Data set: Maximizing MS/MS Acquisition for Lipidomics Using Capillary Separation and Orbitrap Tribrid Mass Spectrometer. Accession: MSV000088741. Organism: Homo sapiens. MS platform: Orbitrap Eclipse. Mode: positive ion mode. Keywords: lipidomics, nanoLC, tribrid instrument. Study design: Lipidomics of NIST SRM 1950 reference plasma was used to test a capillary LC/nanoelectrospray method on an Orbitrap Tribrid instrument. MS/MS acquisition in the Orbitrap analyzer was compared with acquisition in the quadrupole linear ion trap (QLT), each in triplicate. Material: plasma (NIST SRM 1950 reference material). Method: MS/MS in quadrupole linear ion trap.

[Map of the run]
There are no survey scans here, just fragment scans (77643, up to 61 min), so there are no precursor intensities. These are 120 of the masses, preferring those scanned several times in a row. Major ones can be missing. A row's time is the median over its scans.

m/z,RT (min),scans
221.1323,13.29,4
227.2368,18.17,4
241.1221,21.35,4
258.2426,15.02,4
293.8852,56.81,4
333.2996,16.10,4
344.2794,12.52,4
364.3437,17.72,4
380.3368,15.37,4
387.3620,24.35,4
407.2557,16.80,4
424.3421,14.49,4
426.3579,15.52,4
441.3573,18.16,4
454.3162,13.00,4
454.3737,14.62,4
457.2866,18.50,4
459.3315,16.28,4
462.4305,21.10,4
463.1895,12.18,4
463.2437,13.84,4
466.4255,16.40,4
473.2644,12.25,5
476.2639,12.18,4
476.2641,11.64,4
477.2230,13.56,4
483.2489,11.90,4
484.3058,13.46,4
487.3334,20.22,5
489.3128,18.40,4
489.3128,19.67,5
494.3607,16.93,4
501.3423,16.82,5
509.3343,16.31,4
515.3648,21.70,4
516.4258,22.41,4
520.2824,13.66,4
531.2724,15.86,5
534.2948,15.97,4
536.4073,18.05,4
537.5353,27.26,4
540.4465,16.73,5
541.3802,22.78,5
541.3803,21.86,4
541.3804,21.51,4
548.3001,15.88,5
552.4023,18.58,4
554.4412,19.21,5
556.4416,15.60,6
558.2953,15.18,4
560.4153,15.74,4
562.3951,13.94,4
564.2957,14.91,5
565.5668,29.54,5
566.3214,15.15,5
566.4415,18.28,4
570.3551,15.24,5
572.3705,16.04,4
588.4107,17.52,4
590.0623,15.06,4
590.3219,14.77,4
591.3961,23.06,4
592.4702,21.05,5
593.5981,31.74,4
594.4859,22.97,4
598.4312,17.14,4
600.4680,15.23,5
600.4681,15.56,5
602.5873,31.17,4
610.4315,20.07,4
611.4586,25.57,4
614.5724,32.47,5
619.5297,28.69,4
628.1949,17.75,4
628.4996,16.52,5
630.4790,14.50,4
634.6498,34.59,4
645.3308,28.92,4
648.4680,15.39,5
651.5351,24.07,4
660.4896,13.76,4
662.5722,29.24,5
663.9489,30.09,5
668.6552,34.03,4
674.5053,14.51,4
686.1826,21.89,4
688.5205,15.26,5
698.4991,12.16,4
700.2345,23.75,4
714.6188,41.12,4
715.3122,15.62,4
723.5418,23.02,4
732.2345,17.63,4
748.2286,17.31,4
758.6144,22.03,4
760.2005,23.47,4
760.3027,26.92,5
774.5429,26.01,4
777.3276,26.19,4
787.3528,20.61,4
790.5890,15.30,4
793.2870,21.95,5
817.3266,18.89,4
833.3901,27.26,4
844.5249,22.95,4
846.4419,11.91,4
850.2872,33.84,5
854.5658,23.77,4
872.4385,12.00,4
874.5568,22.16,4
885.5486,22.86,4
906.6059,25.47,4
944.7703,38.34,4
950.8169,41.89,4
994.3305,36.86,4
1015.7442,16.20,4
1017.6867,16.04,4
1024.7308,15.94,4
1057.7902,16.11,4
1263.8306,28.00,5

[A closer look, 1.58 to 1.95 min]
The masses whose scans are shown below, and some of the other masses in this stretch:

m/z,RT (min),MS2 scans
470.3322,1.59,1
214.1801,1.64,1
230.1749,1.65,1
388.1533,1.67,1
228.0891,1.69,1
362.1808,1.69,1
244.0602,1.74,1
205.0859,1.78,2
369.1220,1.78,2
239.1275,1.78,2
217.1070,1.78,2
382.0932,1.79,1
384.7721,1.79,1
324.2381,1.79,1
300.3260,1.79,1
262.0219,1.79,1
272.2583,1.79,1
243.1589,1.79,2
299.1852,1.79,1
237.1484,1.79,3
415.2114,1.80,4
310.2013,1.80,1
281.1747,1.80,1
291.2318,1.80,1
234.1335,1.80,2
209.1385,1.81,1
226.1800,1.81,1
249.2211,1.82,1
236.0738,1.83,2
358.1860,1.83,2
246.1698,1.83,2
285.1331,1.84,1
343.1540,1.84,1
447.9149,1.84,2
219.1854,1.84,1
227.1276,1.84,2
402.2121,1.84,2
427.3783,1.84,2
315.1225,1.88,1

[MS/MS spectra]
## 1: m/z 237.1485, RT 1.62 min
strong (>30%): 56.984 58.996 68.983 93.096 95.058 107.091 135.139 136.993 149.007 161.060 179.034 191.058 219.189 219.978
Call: Tentative composition C14H21O3+. A better scan would help confirm this. Some main peaks are unassigned, so the spectrum may be mixed.

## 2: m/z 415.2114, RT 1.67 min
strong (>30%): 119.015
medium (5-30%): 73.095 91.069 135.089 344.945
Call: Tentative composition C24H31O6+. A better scan would help confirm this. Some main peaks are unassigned, so the spectrum may be mixed.

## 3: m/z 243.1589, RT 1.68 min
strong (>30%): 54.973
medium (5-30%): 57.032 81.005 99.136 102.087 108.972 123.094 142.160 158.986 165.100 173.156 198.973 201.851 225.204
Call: Tentative composition C13H23O4+. This ion alone may not settle the call. Some main peaks are unassigned, so the spectrum may be mixed.

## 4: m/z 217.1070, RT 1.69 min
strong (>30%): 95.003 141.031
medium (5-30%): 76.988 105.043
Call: Tentative composition C10H17O5+. This ion alone may not settle the call. Some main peaks are unassigned, so the spectrum may be mixed.

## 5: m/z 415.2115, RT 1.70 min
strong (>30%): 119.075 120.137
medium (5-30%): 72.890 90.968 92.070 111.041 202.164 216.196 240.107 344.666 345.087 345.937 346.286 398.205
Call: Tentative composition C24H31O6+. A better scan would help confirm this. Some main peaks are unassigned, so the spectrum may be mixed.

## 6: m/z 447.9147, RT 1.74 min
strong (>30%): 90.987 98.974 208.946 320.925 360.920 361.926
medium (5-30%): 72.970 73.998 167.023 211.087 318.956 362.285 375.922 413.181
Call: Likely inorganic or metal-containing ion. (p = 0.65)

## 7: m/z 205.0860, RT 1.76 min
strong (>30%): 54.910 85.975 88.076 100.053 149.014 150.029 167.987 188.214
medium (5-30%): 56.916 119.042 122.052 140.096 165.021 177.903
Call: Formula: undetermined. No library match.

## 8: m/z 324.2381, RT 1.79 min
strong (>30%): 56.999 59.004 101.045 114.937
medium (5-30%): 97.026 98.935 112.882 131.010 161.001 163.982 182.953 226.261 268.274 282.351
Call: Mass differences fit H3PO4 to 226.261. Formula: undetermined. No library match.

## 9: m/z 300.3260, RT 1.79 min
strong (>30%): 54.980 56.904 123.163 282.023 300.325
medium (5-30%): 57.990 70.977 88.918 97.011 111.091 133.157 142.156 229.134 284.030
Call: Formula: undetermined. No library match.

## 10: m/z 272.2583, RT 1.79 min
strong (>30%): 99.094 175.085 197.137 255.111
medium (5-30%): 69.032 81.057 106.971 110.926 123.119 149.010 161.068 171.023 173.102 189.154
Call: Tentative composition C16H34NO2+. Some main peaks are unassigned, so the spectrum may be mixed.

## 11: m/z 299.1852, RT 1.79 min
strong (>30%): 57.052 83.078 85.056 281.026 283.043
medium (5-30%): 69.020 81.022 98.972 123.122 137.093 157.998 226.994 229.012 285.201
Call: Formula: undetermined. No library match.

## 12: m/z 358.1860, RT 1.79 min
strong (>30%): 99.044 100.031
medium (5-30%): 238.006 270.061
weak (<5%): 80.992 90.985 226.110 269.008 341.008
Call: Tentative composition C17H28NO7+. (p = 0.76).
Fragment ions:
- 99.044 C5H7O2+

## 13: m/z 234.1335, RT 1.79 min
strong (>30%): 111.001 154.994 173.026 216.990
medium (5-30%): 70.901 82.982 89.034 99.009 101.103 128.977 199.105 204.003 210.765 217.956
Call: Tentative composition C10H20NO5+. Some main peaks are unassigned, so the spectrum may be mixed.

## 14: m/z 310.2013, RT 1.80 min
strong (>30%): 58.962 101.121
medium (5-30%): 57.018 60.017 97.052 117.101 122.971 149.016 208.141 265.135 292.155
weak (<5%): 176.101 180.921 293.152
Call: Tentative composition C17H28NO4+.

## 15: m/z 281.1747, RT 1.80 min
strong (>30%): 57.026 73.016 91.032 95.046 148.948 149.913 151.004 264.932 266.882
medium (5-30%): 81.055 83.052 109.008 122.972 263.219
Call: Tentative composition C16H25O4+. Some main peaks are unassigned, so the spectrum may be mixed.

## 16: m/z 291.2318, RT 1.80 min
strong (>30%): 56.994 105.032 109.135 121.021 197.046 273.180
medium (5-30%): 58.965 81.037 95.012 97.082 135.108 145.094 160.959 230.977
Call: Tentative composition C19H31O2+. Some main peaks are unassigned, so the spectrum may be mixed.

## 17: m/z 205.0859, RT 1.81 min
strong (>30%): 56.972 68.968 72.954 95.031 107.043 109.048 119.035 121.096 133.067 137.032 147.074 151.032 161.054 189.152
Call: Formula: undetermined. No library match.

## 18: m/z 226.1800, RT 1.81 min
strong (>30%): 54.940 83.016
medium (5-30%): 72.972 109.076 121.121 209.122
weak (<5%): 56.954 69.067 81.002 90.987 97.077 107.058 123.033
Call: Tentative composition C13H24NO2+. Some main peaks are unassigned, so the spectrum may be mixed.

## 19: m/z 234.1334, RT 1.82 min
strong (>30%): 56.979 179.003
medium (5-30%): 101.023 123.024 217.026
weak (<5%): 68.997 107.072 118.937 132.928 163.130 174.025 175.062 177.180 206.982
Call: Tentative composition C10H20NO5+. A better scan would help confirm this. Some main peaks are unassigned, so the spectrum may be mixed.

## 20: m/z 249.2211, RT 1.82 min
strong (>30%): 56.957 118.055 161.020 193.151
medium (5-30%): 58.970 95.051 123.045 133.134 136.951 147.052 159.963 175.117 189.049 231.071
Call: Formula: undetermined. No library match.

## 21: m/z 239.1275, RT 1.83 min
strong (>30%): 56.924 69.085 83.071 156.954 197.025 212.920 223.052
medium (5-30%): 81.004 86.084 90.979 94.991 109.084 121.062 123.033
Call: Formula: undetermined. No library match.

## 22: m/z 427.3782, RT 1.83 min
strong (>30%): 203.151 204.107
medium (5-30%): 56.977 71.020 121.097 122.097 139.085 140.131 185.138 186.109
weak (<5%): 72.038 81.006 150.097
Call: Composition C26H51O4+; not identified further. A better scan would help confirm this. Some main peaks are unassigned, so the spectrum may be mixed.

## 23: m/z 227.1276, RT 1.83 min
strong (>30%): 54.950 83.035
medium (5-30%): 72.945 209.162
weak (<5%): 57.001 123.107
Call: Composition C12H19O4+; not identified further. A better scan would help confirm this. Some main peaks are unassigned, so the spectrum may be mixed.

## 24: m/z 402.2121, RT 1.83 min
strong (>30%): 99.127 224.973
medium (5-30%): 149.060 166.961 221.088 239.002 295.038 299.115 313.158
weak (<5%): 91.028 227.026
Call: Likely siloxane background ion. A better scan would help confirm this. (p = 0.93)

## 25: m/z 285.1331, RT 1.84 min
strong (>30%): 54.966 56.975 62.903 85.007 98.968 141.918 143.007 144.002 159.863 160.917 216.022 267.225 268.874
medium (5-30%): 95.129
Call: Formula: undetermined. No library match.

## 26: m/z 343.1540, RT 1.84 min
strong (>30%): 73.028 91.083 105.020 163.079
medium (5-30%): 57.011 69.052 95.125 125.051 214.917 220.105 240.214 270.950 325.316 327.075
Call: Tentative composition C20H23O5+. Some main peaks are unassigned, so the spectrum may be mixed.

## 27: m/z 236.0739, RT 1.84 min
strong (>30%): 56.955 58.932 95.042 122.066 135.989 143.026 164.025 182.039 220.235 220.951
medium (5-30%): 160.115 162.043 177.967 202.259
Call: Composition C12H14NO2S+; not identified further. A better scan would help confirm this. Some main peaks are unassigned, so the spectrum may be mixed.

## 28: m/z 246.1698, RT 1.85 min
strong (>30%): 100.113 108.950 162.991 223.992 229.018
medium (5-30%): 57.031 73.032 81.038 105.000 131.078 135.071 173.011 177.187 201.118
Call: Tentative composition C12H24NO4+. Some main peaks are unassigned, so the spectrum may be mixed.

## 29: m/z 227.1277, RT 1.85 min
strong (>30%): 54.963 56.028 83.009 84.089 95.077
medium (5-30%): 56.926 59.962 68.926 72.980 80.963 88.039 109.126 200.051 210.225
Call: Tentative composition C12H19O4+. Some main peaks are unassigned, so the spectrum may be mixed.

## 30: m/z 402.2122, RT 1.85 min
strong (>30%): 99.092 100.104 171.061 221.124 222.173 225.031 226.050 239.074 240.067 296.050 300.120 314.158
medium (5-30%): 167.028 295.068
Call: Likely siloxane background ion. A better scan would help confirm this. (p = 0.93)

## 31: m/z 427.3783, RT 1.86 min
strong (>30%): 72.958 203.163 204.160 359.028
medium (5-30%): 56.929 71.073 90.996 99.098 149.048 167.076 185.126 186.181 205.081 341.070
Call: Tentative composition C26H51O4+. Some main peaks are unassigned, so the spectrum may be mixed.

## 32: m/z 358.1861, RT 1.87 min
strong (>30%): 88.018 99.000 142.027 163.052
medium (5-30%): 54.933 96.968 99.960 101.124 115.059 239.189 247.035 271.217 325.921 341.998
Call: Tentative composition C17H28NO7+. A better scan would help confirm this. Some main peaks are unassigned, so the spectrum may be mixed.

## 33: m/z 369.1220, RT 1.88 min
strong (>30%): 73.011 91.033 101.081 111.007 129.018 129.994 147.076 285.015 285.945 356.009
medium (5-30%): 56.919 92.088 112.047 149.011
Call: Formula: undetermined. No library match.

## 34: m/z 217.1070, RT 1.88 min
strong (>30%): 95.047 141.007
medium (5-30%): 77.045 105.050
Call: Tentative composition C10H17O5+. This ion alone may not settle the call. Some main peaks are unassigned, so the spectrum may be mixed.

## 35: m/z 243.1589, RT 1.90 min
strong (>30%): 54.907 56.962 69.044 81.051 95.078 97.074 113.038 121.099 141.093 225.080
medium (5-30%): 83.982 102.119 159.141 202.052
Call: Tentative composition C13H23O4+. This ion alone may not settle the call. Some main peaks are unassigned, so the spectrum may be mixed.

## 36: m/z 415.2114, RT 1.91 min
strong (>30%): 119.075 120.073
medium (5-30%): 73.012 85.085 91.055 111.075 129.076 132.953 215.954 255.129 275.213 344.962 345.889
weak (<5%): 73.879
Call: Tentative composition C24H31O6+. A better scan would help confirm this. Some main peaks are unassigned, so the spectrum may be mixed.

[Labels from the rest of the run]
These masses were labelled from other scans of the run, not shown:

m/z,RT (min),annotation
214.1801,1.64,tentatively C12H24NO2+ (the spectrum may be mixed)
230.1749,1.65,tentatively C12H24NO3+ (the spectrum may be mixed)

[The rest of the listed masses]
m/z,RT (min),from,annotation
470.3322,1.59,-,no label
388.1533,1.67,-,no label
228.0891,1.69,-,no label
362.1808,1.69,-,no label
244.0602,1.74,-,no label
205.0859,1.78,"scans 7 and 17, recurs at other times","no label (perhaps background, or a peak's tail)"
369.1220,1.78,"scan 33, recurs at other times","no label (perhaps background, or a peak's tail)"
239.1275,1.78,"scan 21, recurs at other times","no label (perhaps background, or a peak's tail)"
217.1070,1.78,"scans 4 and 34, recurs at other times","tentatively C10H17O5+ (the spectrum may be mixed) (perhaps background, or a peak's tail)"
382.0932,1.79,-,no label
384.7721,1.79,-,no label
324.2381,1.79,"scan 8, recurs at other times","no label (perhaps background, or a peak's tail)"
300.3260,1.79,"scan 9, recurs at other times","no label (perhaps background, or a peak's tail)"
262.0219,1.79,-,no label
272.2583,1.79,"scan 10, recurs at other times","tentatively C16H34NO2+ (the spectrum may be mixed) (perhaps background, or a peak's tail)"
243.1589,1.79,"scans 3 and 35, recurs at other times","tentatively C13H23O4+ (the spectrum may be mixed) (perhaps background, or a peak's tail)"
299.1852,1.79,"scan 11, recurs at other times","no label (perhaps background, or a peak's tail)"
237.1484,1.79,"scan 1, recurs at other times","tentatively C14H21O3+ (the spectrum may be mixed) (perhaps background, or a peak's tail)"
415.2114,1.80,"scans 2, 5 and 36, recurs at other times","tentatively C24H31O6+ (the spectrum may be mixed) (perhaps background, or a peak's tail)"
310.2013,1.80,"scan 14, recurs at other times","tentatively C17H28NO4+ (perhaps background, or a peak's tail)"
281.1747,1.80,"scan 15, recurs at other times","tentatively C16H25O4+ (the spectrum may be mixed) (perhaps background, or a peak's tail)"
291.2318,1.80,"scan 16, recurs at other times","tentatively C19H31O2+ (the spectrum may be mixed) (perhaps background, or a peak's tail)"
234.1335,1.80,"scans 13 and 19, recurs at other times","tentatively C10H20NO5+ (the spectrum may be mixed) (perhaps background, or a peak's tail)"
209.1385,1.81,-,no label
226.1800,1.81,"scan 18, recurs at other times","tentatively C13H24NO2+ (the spectrum may be mixed) (perhaps background, or a peak's tail)"
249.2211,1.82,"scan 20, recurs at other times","no label (perhaps background, or a peak's tail)"
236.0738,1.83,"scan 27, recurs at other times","probably C12H14NO2S+ (the spectrum may be mixed) (perhaps background, or a peak's tail)"
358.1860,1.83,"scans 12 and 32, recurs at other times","tentatively C17H28NO7+ (perhaps background, or a peak's tail)"
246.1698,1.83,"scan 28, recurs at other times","tentatively C12H24NO4+ (the spectrum may be mixed) (perhaps background, or a peak's tail)"
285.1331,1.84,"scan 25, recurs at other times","no label (perhaps background, or a peak's tail)"
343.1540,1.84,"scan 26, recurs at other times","tentatively C20H23O5+ (the spectrum may be mixed) (perhaps background, or a peak's tail)"
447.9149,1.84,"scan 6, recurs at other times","probably an inorganic or metal-containing ion (perhaps background, or a peak's tail)"
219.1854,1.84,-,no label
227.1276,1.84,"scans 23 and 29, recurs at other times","probably C12H19O4+ (the spectrum may be mixed) (perhaps background, or a peak's tail)"
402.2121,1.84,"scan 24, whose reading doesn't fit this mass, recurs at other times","no label (perhaps background, or a peak's tail)"
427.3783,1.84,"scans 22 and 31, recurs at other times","probably C26H51O4+ (the spectrum may be mixed) (perhaps background, or a peak's tail)"
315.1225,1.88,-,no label